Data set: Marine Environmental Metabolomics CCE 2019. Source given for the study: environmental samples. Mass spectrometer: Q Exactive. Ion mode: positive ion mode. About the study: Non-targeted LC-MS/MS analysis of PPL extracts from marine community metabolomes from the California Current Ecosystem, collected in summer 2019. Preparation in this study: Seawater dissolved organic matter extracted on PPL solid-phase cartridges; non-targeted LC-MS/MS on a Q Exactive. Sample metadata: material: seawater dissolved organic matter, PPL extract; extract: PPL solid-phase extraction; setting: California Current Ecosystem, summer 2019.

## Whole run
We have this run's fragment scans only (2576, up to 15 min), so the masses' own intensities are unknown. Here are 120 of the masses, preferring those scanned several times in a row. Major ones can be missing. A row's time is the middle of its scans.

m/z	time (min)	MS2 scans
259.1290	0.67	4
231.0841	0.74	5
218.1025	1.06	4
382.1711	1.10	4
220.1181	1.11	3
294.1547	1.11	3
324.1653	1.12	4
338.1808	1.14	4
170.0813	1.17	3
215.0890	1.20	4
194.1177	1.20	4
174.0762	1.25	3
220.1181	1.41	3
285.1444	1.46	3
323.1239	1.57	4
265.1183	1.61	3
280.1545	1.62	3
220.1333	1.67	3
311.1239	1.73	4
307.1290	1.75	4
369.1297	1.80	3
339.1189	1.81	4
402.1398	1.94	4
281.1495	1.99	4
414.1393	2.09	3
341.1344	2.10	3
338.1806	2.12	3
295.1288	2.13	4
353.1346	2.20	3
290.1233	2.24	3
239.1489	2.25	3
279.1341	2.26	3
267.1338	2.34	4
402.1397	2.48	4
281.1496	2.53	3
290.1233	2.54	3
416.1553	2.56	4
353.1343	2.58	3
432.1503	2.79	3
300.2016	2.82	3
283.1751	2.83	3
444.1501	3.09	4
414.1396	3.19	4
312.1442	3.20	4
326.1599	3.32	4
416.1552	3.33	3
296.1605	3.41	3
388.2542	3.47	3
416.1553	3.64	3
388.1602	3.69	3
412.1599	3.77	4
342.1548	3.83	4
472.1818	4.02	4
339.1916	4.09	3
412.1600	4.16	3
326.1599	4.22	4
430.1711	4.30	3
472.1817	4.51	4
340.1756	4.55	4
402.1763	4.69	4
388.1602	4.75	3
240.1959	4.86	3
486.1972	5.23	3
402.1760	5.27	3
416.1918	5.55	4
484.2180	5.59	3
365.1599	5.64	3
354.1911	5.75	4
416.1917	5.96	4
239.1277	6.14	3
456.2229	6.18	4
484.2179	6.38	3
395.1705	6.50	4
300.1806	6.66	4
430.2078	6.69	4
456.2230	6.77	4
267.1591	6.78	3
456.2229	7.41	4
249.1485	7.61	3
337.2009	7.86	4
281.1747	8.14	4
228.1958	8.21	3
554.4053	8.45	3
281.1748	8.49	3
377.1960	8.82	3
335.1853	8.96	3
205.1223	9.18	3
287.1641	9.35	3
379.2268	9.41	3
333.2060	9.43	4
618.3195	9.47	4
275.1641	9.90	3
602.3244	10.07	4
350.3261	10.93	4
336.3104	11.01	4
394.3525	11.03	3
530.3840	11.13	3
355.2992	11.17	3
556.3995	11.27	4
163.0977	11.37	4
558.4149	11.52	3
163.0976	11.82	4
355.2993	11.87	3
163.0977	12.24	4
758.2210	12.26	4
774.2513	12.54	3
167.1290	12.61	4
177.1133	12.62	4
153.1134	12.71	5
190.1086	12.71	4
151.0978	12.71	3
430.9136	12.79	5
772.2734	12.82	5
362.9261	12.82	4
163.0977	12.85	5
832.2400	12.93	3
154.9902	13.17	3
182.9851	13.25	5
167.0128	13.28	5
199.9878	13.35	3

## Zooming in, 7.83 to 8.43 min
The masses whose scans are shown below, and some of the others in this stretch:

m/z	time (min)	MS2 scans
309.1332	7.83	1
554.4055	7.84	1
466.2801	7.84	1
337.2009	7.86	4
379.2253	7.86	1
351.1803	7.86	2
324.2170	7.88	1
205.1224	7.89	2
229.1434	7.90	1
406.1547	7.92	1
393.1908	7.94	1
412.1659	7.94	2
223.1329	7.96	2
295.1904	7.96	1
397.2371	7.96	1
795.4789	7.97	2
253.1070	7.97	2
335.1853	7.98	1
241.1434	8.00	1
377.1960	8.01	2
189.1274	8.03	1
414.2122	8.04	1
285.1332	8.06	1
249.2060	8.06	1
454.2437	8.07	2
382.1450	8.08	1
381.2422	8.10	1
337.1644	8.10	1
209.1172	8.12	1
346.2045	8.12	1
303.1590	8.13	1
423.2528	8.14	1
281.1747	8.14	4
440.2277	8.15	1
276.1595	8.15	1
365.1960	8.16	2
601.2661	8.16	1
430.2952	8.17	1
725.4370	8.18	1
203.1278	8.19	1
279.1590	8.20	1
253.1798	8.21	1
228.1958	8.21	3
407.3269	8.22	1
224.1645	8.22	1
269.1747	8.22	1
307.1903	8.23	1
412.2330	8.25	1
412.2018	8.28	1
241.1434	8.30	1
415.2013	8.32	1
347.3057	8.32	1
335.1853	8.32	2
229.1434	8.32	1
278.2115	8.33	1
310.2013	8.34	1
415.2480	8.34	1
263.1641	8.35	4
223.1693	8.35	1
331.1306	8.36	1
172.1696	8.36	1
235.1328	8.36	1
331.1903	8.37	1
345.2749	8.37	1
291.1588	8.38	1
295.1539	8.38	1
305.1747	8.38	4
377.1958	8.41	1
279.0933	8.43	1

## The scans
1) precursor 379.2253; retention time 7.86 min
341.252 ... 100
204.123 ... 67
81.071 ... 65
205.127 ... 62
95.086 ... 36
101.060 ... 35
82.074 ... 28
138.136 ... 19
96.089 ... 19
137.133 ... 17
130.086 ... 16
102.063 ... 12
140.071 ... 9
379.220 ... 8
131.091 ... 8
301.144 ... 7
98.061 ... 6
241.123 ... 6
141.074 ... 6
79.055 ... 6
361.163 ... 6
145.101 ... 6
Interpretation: By mass alone: 137.133 C10H17+, 130.086 C6H12NO2+, 101.060 C5H9O2+, 98.061 C5H8NO+, 95.086 C7H11+, 81.071 C6H9+, 79.055 C6H7+.

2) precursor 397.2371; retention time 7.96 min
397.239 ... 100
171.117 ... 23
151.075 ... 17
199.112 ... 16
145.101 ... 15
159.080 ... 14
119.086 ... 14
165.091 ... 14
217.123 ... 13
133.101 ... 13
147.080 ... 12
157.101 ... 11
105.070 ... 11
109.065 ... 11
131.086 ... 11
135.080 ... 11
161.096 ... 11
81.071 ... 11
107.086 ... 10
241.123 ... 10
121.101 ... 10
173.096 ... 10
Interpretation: Ion formula C25H33O4+; adduct and structure open. (p = 1.00). Class: Prenol lipids.
Peak formulas, by exact mass:
- 397.239 = C25H33O4+ precursor
- 241.123 = C16H17O2+
- 217.123 = C14H17O2+
- 199.112 = C14H15O+
- 173.096 = C12H13O+
- 171.117 = C13H15+
- 165.091 = C10H13O2+
- 161.096 = C11H13O+
- 159.080 = C11H11O+
- 157.101 = C12H13+
- 151.075 = C9H11O2+
- 147.080 = C10H11O+
- 135.080 = C9H11O+
- 131.086 = C10H11+
- 121.101 = C9H13+
- 119.086 = C9H11+
- 109.065 = C7H9O+
- 107.086 = C8H11+
- 105.070 = C8H9+
- 81.071 = C6H9+

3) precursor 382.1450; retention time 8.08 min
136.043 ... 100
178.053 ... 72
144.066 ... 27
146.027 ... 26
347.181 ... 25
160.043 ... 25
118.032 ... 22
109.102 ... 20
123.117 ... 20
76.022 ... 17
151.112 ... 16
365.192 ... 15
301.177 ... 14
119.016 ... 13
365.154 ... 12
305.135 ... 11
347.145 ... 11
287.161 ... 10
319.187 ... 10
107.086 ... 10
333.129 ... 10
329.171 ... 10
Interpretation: By mass alone: 151.112 C10H15O+, 144.066 C6H10NO3+, 123.117 C9H15+, 109.102 C8H13+, 107.086 C8H11+.

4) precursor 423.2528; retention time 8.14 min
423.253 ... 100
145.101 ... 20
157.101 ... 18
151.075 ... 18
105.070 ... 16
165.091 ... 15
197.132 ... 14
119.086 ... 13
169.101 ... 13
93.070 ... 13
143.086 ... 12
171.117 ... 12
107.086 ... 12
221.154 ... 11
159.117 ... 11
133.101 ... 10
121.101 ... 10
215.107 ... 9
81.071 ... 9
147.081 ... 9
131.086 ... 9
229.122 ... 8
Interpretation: Ion formula C27H35O4+; adduct and structure open. (p = 0.97).
Peak formulas, by exact mass:
- 423.253 = C27H35O4+ precursor
- 229.122 = C15H17O2+
- 221.154 = C14H21O2+
- 215.107 = C14H15O2+
- 197.132 = C15H17+
- 171.117 = C13H15+
- 169.101 = C13H13+
- 165.091 = C10H13O2+
- 159.117 = C12H15+
- 157.101 = C12H13+
- 151.075 = C9H11O2+
- 147.081 = C10H11O+
- 143.086 = C11H11+
- 131.086 = C10H11+
- 121.101 = C9H13+
- 119.086 = C9H11+
- 107.086 = C8H11+
- 105.070 = C8H9+
- 93.070 = C7H9+
- 81.071 = C6H9+

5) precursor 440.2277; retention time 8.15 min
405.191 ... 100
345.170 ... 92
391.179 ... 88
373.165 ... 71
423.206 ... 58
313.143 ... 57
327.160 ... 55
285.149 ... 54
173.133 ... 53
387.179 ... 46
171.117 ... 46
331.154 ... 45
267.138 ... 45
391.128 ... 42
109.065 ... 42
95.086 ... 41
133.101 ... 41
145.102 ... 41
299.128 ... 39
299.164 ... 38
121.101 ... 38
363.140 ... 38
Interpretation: Likely formula C22H30O8 ([M+NH4]+, ion C22H34NO8+). (p = 0.97).
Peak formulas, by exact mass:
- 405.191 = C22H29O7+ (H2O + NH3 lost)
- 373.165 = C21H25O6+
- 345.170 = C20H25O5+
- 327.160 = C20H23O4+
- 313.143 = C19H21O4+
- 299.164 = C19H23O3+
- 173.133 = C13H17+
- 171.117 = C13H15+
- 121.101 = C9H13+
- 109.065 = C7H9O+
- 95.086 = C7H11+

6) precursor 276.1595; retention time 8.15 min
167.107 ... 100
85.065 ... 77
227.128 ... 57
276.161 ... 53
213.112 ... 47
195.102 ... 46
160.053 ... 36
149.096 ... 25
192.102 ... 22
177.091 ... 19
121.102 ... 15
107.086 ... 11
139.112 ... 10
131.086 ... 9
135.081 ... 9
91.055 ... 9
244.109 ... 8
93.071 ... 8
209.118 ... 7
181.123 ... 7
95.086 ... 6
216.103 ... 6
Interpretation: Tentative composition C16H22NO3+. (p = 0.87).
Peak formulas, by exact mass:
- 276.161 = C16H22NO3+ precursor
- 216.103 = C13H14NO2+ (C3H8O lost)
- 209.118 = C12H17O3+ (C4H5N lost)
- 195.102 = C11H15O3+ (C5H7N lost)
- 192.102 = C11H14NO2+ (C5H8O lost)
- 181.123 = C11H17O2+ (C5H5NO lost)
- 177.091 = C11H13O2+ (C5H9NO lost)
- 167.107 = C10H15O2+
- 160.053 = C10H8O2+•
- 149.096 = C10H13O+
- 139.112 = C9H15O+
- 135.081 = C9H11O+
- 131.086 = C10H11+
- 121.102 = C9H13+
- 107.086 = C8H11+
- 95.086 = C7H11+
- 93.071 = C7H9+
- 91.055 = C7H7+
- 85.065 = C5H9O+

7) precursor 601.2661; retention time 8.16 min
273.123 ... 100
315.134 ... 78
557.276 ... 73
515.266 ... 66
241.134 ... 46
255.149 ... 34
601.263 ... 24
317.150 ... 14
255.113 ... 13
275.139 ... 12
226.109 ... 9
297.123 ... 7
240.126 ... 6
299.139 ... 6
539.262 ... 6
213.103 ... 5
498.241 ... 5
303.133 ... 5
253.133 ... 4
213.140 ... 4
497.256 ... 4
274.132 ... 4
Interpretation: Likely formula C33H36N4O7 ([M+H]+, ion C33H37N4O7+). (p = 0.98). Class: Tetrapyrroles and derivatives.
Peak formulas, by exact mass:
- 601.263 = C33H37N4O7+ precursor
- 557.276 = C32H37N4O5+ (CO2 lost)
- 515.266 = C30H35N4O4+ (C3H2O3 lost)
- 498.241 = C30H32N3O4+
- 317.150 = C17H21N2O4+
- 315.134 = C17H19N2O4+
- 299.139 = C17H19N2O3+
- 297.123 = C17H17N2O3+
- 275.139 = C15H19N2O3+
- 273.123 = C15H17N2O3+
- 255.149 = C16H19N2O+
- 255.113 = C15H15N2O2+
- 241.134 = C15H17N2O+
- 226.109 = C11H16NO4+
- 213.140 = C14H17N2+
- 213.103 = C13H13N2O+

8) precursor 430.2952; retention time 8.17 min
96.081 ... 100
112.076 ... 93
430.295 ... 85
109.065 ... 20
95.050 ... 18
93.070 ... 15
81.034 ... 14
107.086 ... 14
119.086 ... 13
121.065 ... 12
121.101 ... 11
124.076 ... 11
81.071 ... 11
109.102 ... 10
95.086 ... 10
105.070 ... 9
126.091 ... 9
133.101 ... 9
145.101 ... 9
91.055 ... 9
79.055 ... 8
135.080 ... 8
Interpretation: Ion formula C26H40NO4+; adduct and structure open. (p = 1.00).
Peak formulas, by exact mass:
- 430.295 = C26H40NO4+ precursor
- 135.080 = C9H11O+
- 126.091 = C7H12NO+
- 124.076 = C7H10NO+
- 121.101 = C9H13+
- 121.065 = C8H9O+
- 119.086 = C9H11+
- 112.076 = C6H10NO+
- 109.102 = C8H13+
- 109.065 = C7H9O+
- 107.086 = C8H11+
- 105.070 = C8H9+
- 96.081 = C6H10N+
- 95.086 = C7H11+
- 95.050 = C6H7O+
- 93.070 = C7H9+
- 91.055 = C7H7+
- 81.071 = C6H9+
- 81.034 = C5H5O+
- 79.055 = C6H7+

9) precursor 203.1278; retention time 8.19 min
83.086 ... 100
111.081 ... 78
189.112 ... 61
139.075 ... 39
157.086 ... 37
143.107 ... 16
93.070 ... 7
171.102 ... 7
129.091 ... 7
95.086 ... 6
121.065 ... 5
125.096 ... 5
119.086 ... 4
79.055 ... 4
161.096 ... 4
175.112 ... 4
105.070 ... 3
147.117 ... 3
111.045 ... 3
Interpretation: Likely formula C10H18O4 ([M+H]+, ion C10H19O4+). (p = 0.99). Class: Fatty Acyls.
Chance of each structure for C10H18O4 [M+H]+:
- 0.18 8-ethoxy-8-oxooctanoic acid, CCOC(=O)CCCCCCC(=O)O
- 0.13 Dimethyl suberate, COC(=O)CCCCCCC(=O)OC
- 0.09 Sebacic acid, O=C(O)CCCCCCCCC(=O)O
- 0.08 COC(=O)CCCCCCCC(=O)O
- 0.52 other
Peak formulas, by exact mass:
- 189.112 = C9H17O4+ (CH2 lost)
- 171.102 = C9H15O3+ (CH4O lost)
- 157.086 = C8H13O3+ (C2H6O lost)
- 143.107 = C8H15O2+ (C2H4O2 lost)
- 139.075 = C8H11O2+
- 129.091 = C7H13O2+ (C3H6O2 lost)
- 125.096 = C8H13O+ (C2H6O3 lost)
- 121.065 = C8H9O+
- 119.086 = C9H11+
- 111.081 = C7H11O+ (C3H8O3 lost)
- 95.086 = C7H11+
- 93.070 = C7H9+
- 83.086 = C6H11+

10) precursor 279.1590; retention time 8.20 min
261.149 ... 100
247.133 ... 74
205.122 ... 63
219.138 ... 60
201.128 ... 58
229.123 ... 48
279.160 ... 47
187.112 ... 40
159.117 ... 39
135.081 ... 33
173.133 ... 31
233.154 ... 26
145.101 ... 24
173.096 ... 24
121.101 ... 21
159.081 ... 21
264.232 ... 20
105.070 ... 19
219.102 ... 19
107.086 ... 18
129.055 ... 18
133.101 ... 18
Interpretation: Ion formula C16H23O4+; adduct and structure open. (p = 1.00).
Peak formulas, by exact mass:
- 279.160 = C16H23O4+ precursor
- 261.149 = C16H21O3+ (H2O lost)
- 247.133 = C15H19O3+ (CH4O lost)
- 233.154 = C15H21O2+ (CH2O2 lost)
- 229.123 = C15H17O2+
- 219.138 = C14H19O2+ (C2H4O2 lost)
- 219.102 = C13H15O3+ (C3H8O lost)
- 205.122 = C13H17O2+ (C3H6O2 lost)
- 201.128 = C14H17O+ (C2H6O3 lost)
- 187.112 = C13H15O+ (C3H8O3 lost)
- 173.133 = C13H17+
- 173.096 = C12H13O+
- 159.117 = C12H15+
- 159.081 = C11H11O+
- 135.081 = C9H11O+
- 129.055 = C6H9O3+
- 121.101 = C9H13+
- 107.086 = C8H11+
- 105.070 = C8H9+

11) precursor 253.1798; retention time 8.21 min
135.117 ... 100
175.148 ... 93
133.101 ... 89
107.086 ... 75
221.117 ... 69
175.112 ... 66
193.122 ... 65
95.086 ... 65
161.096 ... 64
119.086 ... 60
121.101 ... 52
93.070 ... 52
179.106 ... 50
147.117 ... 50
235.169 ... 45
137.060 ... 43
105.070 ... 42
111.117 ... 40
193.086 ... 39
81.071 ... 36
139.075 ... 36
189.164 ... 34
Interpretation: Likely formula C15H24O3 ([M+H]+, ion C15H25O3+). (p = 0.92).
Peak formulas, by exact mass:
- 193.122 = C12H17O2+ (C3H8O lost)
- 189.164 = C14H21+ (CH2O2 + H2O lost)
- 179.106 = C11H15O2+ (C4H10O lost)
- 175.148 = C13H19+ (C2H6O3 lost)
- 175.112 = C12H15O+
- 147.117 = C11H15+
- 139.075 = C8H11O2+
- 137.060 = C8H9O2+
- 135.117 = C10H15+
- 121.101 = C9H13+
- 119.086 = C9H11+
- 111.117 = C8H15+
- 107.086 = C8H11+
- 105.070 = C8H9+
- 95.086 = C7H11+
- 93.070 = C7H9+
- 81.071 = C6H9+

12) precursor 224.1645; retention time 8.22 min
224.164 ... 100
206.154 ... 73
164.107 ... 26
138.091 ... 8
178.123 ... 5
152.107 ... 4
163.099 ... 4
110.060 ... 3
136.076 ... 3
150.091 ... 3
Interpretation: Likely formula C13H21NO2 ([M+H]+, ion C13H22NO2+). (p = 0.85).
Peak formulas, by exact mass:
- 224.164 = C13H22NO2+ precursor
- 206.154 = C13H20NO+ (H2O lost)
- 178.123 = C11H16NO+ (C2H6O lost)
- 164.107 = C10H14NO+ (C3H8O lost)
- 152.107 = C9H14NO+ (C4H8O lost)
- 138.091 = C8H12NO+ (C5H10O lost)
- 110.060 = C6H8NO+

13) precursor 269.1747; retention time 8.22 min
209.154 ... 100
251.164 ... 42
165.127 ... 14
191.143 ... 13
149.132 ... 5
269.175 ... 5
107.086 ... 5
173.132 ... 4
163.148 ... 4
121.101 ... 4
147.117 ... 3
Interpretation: Ion formula C15H25O4+; adduct and structure open. (p = 1.00).
Peak formulas, by exact mass:
- 269.175 = C15H25O4+ precursor
- 251.164 = C15H23O3+ (H2O lost)
- 209.154 = C13H21O2+ (C2H4O2 lost)
- 191.143 = C13H19O+ (C2H6O3 lost)
- 173.132 = C13H17+
- 165.127 = C11H17O+
- 149.132 = C11H17+
- 107.086 = C8H11+

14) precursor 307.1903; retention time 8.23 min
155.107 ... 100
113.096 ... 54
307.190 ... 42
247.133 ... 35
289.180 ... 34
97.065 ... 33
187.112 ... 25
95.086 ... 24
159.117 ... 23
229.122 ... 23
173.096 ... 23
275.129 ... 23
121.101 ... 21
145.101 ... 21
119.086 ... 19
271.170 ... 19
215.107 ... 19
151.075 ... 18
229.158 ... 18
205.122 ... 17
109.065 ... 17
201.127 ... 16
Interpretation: Ion formula C18H27O4+; adduct and structure open. (p = 1.00).
Peak formulas, by exact mass:
- 307.190 = C18H27O4+ precursor
- 289.180 = C18H25O3+ (H2O lost)
- 271.170 = C18H23O2+ (2 H2O lost)
- 247.133 = C15H19O3+ (C3H8O lost)
- 229.122 = C15H17O2+
- 205.122 = C13H17O2+
- 201.127 = C14H17O+
- 187.112 = C13H15O+
- 173.096 = C12H13O+
- 159.117 = C12H15+
- 155.107 = C9H15O2+
- 151.075 = C9H11O2+
- 121.101 = C9H13+
- 119.086 = C9H11+
- 113.096 = C7H13O+
- 109.065 = C7H9O+
- 97.065 = C6H9O+
- 95.086 = C7H11+

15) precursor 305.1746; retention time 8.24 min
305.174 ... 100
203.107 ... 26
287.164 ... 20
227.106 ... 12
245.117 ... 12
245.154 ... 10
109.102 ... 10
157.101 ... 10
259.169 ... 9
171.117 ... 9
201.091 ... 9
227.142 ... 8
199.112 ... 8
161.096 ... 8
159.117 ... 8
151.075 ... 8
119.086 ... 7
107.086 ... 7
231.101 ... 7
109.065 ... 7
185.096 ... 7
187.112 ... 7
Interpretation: Ion formula C18H25O4+; adduct and structure open. (p = 1.00).
Peak formulas, by exact mass:
- 305.174 = C18H25O4+ precursor
- 259.169 = C17H23O2+ (CH2O2 lost)
- 245.154 = C16H21O2+ (C2H4O2 lost)
- 245.117 = C15H17O3+ (C3H8O lost)
- 227.106 = C15H15O2+
- 203.107 = C13H15O2+
- 201.091 = C13H13O2+
- 199.112 = C14H15O+
- 187.112 = C13H15O+
- 185.096 = C13H13O+
- 171.117 = C13H15+
- 161.096 = C11H13O+
- 159.117 = C12H15+
- 157.101 = C12H13+
- 151.075 = C9H11O2+
- 119.086 = C9H11+
- 109.102 = C8H13+
- 109.065 = C7H9O+
- 107.086 = C8H11+

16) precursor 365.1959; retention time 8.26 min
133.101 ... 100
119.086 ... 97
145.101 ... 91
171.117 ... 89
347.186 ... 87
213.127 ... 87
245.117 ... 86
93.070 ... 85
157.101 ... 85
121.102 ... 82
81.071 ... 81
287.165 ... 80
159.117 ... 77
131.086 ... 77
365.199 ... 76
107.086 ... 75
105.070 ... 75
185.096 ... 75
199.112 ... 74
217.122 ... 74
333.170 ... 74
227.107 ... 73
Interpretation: Likely formula C20H28O6 ([M+H]+, ion C20H29O6+). (p = 0.85).
Peak formulas, by exact mass:
- 365.199 = C20H29O6+ precursor
- 347.186 = C20H27O5+ (H2O lost)
- 333.170 = C19H25O5+ (CH4O lost)
- 287.165 = C18H23O3+ (C2H6O3 lost)
- 213.127 = C15H17O+
- 199.112 = C14H15O+
- 185.096 = C13H13O+
- 171.117 = C13H15+
- 159.117 = C12H15+
- 157.101 = C12H13+
- 131.086 = C10H11+
- 121.102 = C9H13+
- 119.086 = C9H11+
- 107.086 = C8H11+
- 105.070 = C8H9+
- 93.070 = C7H9+
- 81.071 = C6H9+

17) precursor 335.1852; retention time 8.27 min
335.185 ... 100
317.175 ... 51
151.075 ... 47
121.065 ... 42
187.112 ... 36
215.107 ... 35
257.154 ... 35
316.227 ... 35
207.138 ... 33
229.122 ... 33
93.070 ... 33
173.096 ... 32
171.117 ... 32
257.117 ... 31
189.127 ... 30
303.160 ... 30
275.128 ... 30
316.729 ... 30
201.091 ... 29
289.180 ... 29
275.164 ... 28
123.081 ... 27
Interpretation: Ion formula C19H27O5+; adduct and structure open. (p = 1.00).
Peak formulas, by exact mass:
- 335.185 = C19H27O5+ precursor
- 317.175 = C19H25O4+ (H2O lost)
- 303.160 = C18H23O4+ (CH4O lost)
- 289.180 = C18H25O3+ (CH2O2 lost)
- 275.164 = C17H23O3+ (C2H4O2 lost)
- 275.128 = C16H19O4+ (C3H8O lost)
- 257.154 = C17H21O2+ (C2H6O3 lost)
- 229.122 = C15H17O2+
- 215.107 = C14H15O2+
- 207.138 = C13H19O2+
- 201.091 = C13H13O2+
- 189.127 = C13H17O+
- 187.112 = C13H15O+
- 173.096 = C12H13O+
- 171.117 = C13H15+
- 151.075 = C9H11O2+
- 123.081 = C8H11O+
- 121.065 = C8H9O+
- 93.070 = C7H9+

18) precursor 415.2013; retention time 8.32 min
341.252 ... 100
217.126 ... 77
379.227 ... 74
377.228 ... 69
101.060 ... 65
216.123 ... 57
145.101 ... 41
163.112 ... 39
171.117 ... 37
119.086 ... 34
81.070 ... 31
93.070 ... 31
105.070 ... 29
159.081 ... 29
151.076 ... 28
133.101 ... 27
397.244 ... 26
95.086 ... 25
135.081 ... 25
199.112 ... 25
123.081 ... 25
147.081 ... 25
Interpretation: Precursor loses HCl to 379.227. By mass alone: 171.117 C13H15+, 135.081 C9H11O+, 123.081 C8H11O+, 119.086 C9H11+, 105.070 C8H9+, 101.060 C5H9O2+, 95.086 C7H11+, 93.070 C7H9+, 81.070 C6H9+.

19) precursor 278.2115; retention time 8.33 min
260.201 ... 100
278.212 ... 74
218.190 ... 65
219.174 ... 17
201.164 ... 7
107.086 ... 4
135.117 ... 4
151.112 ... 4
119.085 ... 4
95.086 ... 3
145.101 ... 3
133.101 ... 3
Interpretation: Ion formula C17H28NO2+; adduct and structure open. (p = 1.00).
Peak formulas, by exact mass:
- 278.212 = C17H28NO2+ precursor
- 260.201 = C17H26NO+ (H2O lost)
- 219.174 = C15H23O+ (C2H5NO lost)
- 218.190 = C15H24N+ (C2H4O2 lost)
- 201.164 = C15H21+ (C2H7NO2 lost)

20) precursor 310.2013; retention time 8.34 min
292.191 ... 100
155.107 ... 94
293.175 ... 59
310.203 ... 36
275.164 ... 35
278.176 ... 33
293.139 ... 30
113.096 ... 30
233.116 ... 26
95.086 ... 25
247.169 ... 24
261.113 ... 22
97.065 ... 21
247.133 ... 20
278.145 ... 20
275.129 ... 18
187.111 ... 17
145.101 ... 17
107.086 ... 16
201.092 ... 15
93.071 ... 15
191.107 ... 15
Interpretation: Ion formula C17H28NO4+; adduct and structure open. (p = 1.00).
Peak formulas, by exact mass:
- 310.203 = C17H28NO4+ precursor
- 293.175 = C17H25O4+ (NH3 lost)
- 292.191 = C17H26NO3+ (H2O lost)
- 278.176 = C16H24NO3+ (CH4O lost)
- 275.164 = C17H23O3+ (H2O + NH3 lost)
- 247.169 = C16H23O2+ (CH5NO2 lost)
- 247.133 = C15H19O3+
- 191.107 = C12H15O2+
- 155.107 = C9H15O2+
- 113.096 = C7H13O+
- 107.086 = C8H11+
- 97.065 = C6H9O+
- 95.086 = C7H11+
- 93.071 = C7H9+

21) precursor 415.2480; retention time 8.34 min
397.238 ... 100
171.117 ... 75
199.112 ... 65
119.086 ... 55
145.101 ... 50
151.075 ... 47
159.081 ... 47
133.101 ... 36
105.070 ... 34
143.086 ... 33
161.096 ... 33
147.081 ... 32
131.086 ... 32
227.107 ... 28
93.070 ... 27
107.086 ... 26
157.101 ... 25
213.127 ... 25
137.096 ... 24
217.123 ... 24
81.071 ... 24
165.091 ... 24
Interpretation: Ion formula C25H35O5+; adduct and structure open. (p = 1.00).
Peak formulas, by exact mass:
- 397.238 = C25H33O4+ (H2O lost)
- 227.107 = C15H15O2+
- 217.123 = C14H17O2+
- 213.127 = C15H17O+
- 199.112 = C14H15O+
- 171.117 = C13H15+
- 165.091 = C10H13O2+
- 161.096 = C11H13O+
- 159.081 = C11H11O+
- 157.101 = C12H13+
- 151.075 = C9H11O2+
- 147.081 = C10H11O+
- 143.086 = C11H11+
- 137.096 = C9H13O+
- 131.086 = C10H11+
- 119.086 = C9H11+
- 107.086 = C8H11+
- 105.070 = C8H9+
- 93.070 = C7H9+
- 81.071 = C6H9+

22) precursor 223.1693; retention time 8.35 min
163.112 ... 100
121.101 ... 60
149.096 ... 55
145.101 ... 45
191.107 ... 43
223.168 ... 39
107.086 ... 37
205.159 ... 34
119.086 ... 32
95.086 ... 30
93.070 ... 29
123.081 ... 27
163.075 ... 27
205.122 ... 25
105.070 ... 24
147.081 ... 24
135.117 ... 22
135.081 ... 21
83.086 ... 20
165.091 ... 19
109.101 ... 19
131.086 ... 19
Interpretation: Likely formula C14H22O2 ([M+H]+, ion C14H23O2+). (p = 0.80).
Peak formulas, by exact mass:
- 223.168 = C14H23O2+ precursor
- 205.159 = C14H21O+ (H2O lost)
- 165.091 = C10H13O2+ (C4H10 lost)
- 163.112 = C11H15O+ (C3H8O lost)
- 149.096 = C10H13O+ (C4H10O lost)
- 135.117 = C10H15+ (C4H8O2 lost)
- 135.081 = C9H11O+ (C5H12O lost)
- 123.081 = C8H11O+
- 121.101 = C9H13+
- 119.086 = C9H11+
- 109.101 = C8H13+
- 107.086 = C8H11+
- 105.070 = C8H9+
- 95.086 = C7H11+
- 93.070 = C7H9+
- 83.086 = C6H11+

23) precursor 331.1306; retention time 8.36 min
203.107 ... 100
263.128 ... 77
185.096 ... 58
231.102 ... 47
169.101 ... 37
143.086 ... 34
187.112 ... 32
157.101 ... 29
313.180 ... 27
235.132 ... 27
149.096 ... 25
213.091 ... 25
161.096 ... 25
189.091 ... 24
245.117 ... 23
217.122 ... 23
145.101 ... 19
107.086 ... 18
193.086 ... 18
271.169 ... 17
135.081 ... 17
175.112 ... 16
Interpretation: Ion formula C17H24KO4+; adduct and structure open. Another ion of the same compound would help confirm this. (p = 0.92).
Peak formulas, by exact mass:
- 263.128 = C15H19O4+ (C2H5K lost)
- 245.117 = C15H17O3+
- 231.102 = C14H15O3+
- 217.122 = C14H17O2+
- 213.091 = C14H13O2+
- 203.107 = C13H15O2+
- 193.086 = C11H13O3+
- 189.091 = C12H13O2+
- 187.112 = C13H15O+
- 185.096 = C13H13O+
- 175.112 = C12H15O+
- 169.101 = C13H13+
- 161.096 = C11H13O+
- 157.101 = C12H13+
- 149.096 = C10H13O+
- 143.086 = C11H11+
- 135.081 = C9H11O+
- 107.086 = C8H11+

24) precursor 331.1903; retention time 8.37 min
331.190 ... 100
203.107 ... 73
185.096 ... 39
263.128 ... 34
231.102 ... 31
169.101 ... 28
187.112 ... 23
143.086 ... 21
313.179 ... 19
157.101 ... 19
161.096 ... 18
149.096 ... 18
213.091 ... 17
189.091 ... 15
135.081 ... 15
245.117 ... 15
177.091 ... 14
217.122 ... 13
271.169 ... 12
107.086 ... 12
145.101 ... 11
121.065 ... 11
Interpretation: Ion formula C20H27O4+; adduct and structure open. (p = 1.00).
Peak formulas, by exact mass:
- 331.190 = C20H27O4+ precursor
- 263.128 = C15H19O4+ (C5H8 lost)
- 245.117 = C15H17O3+ (C5H10O lost)
- 231.102 = C14H15O3+
- 217.122 = C14H17O2+
- 213.091 = C14H13O2+
- 203.107 = C13H15O2+
- 189.091 = C12H13O2+
- 187.112 = C13H15O+
- 185.096 = C13H13O+
- 177.091 = C11H13O2+
- 169.101 = C13H13+
- 161.096 = C11H13O+
- 157.101 = C12H13+
- 149.096 = C10H13O+
- 143.086 = C11H11+
- 135.081 = C9H11O+
- 121.065 = C8H9O+
- 107.086 = C8H11+

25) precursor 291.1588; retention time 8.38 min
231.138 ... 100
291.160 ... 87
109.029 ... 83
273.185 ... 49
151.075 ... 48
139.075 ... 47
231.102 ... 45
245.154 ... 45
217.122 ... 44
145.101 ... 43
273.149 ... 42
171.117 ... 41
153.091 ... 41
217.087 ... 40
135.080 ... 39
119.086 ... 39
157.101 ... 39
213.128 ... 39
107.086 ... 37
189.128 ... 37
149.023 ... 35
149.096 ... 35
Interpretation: Ion formula C17H23O4+; adduct and structure open. (p = 1.00).
Chance of each structure for C17H22O4 [M+H]+:
- 0.13 COC(=O)C1(C)CCCC2(C)c3cc(=O)occ3CCC12
- 0.87 other
Peak formulas, by exact mass:
- 291.160 = C17H23O4+ precursor
- 273.149 = C17H21O3+ (H2O lost)
- 245.154 = C16H21O2+ (CH2O2 lost)
- 231.138 = C15H19O2+ (C2H4O2 lost)
- 231.102 = C14H15O3+ (C3H8O lost)
- 217.087 = C13H13O3+ (C4H10O lost)
- 213.128 = C15H17O+ (C2H6O3 lost)
- 189.128 = C13H17O+
- 171.117 = C13H15+
- 157.101 = C12H13+
- 153.091 = C9H13O2+
- 151.075 = C9H11O2+
- 149.096 = C10H13O+
- 149.023 = C8H5O3+
- 139.075 = C8H11O2+
- 135.080 = C9H11O+
- 119.086 = C9H11+
- 109.029 = C6H5O2+
- 107.086 = C8H11+

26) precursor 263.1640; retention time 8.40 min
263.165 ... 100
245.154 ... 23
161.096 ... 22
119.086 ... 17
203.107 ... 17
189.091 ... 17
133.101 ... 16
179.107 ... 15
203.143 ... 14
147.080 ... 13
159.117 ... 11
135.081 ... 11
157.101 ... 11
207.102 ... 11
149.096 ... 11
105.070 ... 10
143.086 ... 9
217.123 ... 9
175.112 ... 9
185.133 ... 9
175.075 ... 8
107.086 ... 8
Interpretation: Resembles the [M+H-H2O]+ spectrum of artemisinin (CC1CCC2C(C)C(=O)OC3OC4(C)CCC1C32OO4, m/z 265.1434); the precursor differs by +CH2 -O. That gives C16H23O3+. The scaffold is a hypothesis.
Peak formulas, by exact mass:
- 263.165 = C16H23O3+ precursor
- 245.154 = C16H21O2+ (H2O lost)
- 207.102 = C12H15O3+ (C4H8 lost)
- 203.143 = C14H19O+ (C2H4O2 lost)
- 189.091 = C12H13O2+ (C4H10O lost)
- 185.133 = C14H17+ (C2H6O3 lost)
- 179.107 = C11H15O2+ (C5H8O lost)
- 175.112 = C12H15O+ (C4H8O2 lost)
- 161.096 = C11H13O+
- 159.117 = C12H15+
- 157.101 = C12H13+
- 149.096 = C10H13O+
- 147.080 = C10H11O+
- 143.086 = C11H11+
- 135.081 = C9H11O+
- 119.086 = C9H11+
- 107.086 = C8H11+
- 105.070 = C8H9+

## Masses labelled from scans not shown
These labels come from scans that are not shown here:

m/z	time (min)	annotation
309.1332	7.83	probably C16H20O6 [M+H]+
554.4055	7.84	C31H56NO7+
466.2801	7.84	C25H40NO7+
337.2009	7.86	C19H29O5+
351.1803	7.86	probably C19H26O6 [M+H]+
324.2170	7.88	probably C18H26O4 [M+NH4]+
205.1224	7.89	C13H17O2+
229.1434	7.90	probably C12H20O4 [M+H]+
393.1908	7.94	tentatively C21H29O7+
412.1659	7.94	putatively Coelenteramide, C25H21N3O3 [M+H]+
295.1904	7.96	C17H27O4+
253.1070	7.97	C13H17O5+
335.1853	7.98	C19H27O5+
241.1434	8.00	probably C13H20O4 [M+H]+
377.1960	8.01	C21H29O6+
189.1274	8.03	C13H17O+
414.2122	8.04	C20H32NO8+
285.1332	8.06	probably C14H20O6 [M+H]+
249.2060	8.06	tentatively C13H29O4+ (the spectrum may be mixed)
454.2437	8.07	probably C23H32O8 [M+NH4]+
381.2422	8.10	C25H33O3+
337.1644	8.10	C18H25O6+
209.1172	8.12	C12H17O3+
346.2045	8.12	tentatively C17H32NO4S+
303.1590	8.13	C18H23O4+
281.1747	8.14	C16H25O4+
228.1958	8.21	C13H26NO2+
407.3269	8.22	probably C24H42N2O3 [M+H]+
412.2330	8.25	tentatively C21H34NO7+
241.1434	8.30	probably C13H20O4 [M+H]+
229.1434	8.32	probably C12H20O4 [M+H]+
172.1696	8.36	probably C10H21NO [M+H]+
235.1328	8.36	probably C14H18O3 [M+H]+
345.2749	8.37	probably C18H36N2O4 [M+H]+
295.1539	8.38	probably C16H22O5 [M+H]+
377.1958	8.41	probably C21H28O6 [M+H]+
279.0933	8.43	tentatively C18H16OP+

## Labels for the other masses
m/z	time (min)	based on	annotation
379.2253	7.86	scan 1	unknown
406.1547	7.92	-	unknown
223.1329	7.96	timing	probably [M+H-H2O]+ of the molecule that gives 241.1434 (C13H20O4)
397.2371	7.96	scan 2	C25H33O4+
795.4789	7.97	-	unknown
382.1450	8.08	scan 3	unknown
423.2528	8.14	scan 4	C27H35O4+
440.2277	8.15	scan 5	probably C22H30O8 [M+NH4]+
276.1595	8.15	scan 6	tentatively C16H22NO3+
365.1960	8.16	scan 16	probably C20H28O6 [M+H]+
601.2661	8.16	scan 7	probably C33H36N4O7 [M+H]+
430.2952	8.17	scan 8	C26H40NO4+
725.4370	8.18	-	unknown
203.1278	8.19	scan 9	probably C10H18O4 [M+H]+
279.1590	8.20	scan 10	C16H23O4+
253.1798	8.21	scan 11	probably C15H24O3 [M+H]+
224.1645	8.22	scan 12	probably C13H21NO2 [M+H]+
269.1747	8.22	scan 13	C15H25O4+
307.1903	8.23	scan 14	C18H27O4+
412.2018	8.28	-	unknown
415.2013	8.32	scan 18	unknown
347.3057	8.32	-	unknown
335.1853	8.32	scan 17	C19H27O5+
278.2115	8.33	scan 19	C17H28NO2+
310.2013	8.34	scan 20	C17H28NO4+
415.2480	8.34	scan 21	C25H35O5+
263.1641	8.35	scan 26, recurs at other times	C16H23O3+ (perhaps background, or a peak's tail)
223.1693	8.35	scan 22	probably C14H22O2 [M+H]+
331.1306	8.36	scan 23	probably C17H24KO4+
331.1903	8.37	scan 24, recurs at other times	C20H27O4+ (perhaps background, or a peak's tail)
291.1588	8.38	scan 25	C17H23O4+
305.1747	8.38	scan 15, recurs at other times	C18H25O4+ (perhaps background, or a peak's tail)

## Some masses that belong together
- At 8.00 min, 2 masses probably come from one molecule, C13H20O4: 241.1434 [M+H]+ and 223.1329 [M+H-H2O]+.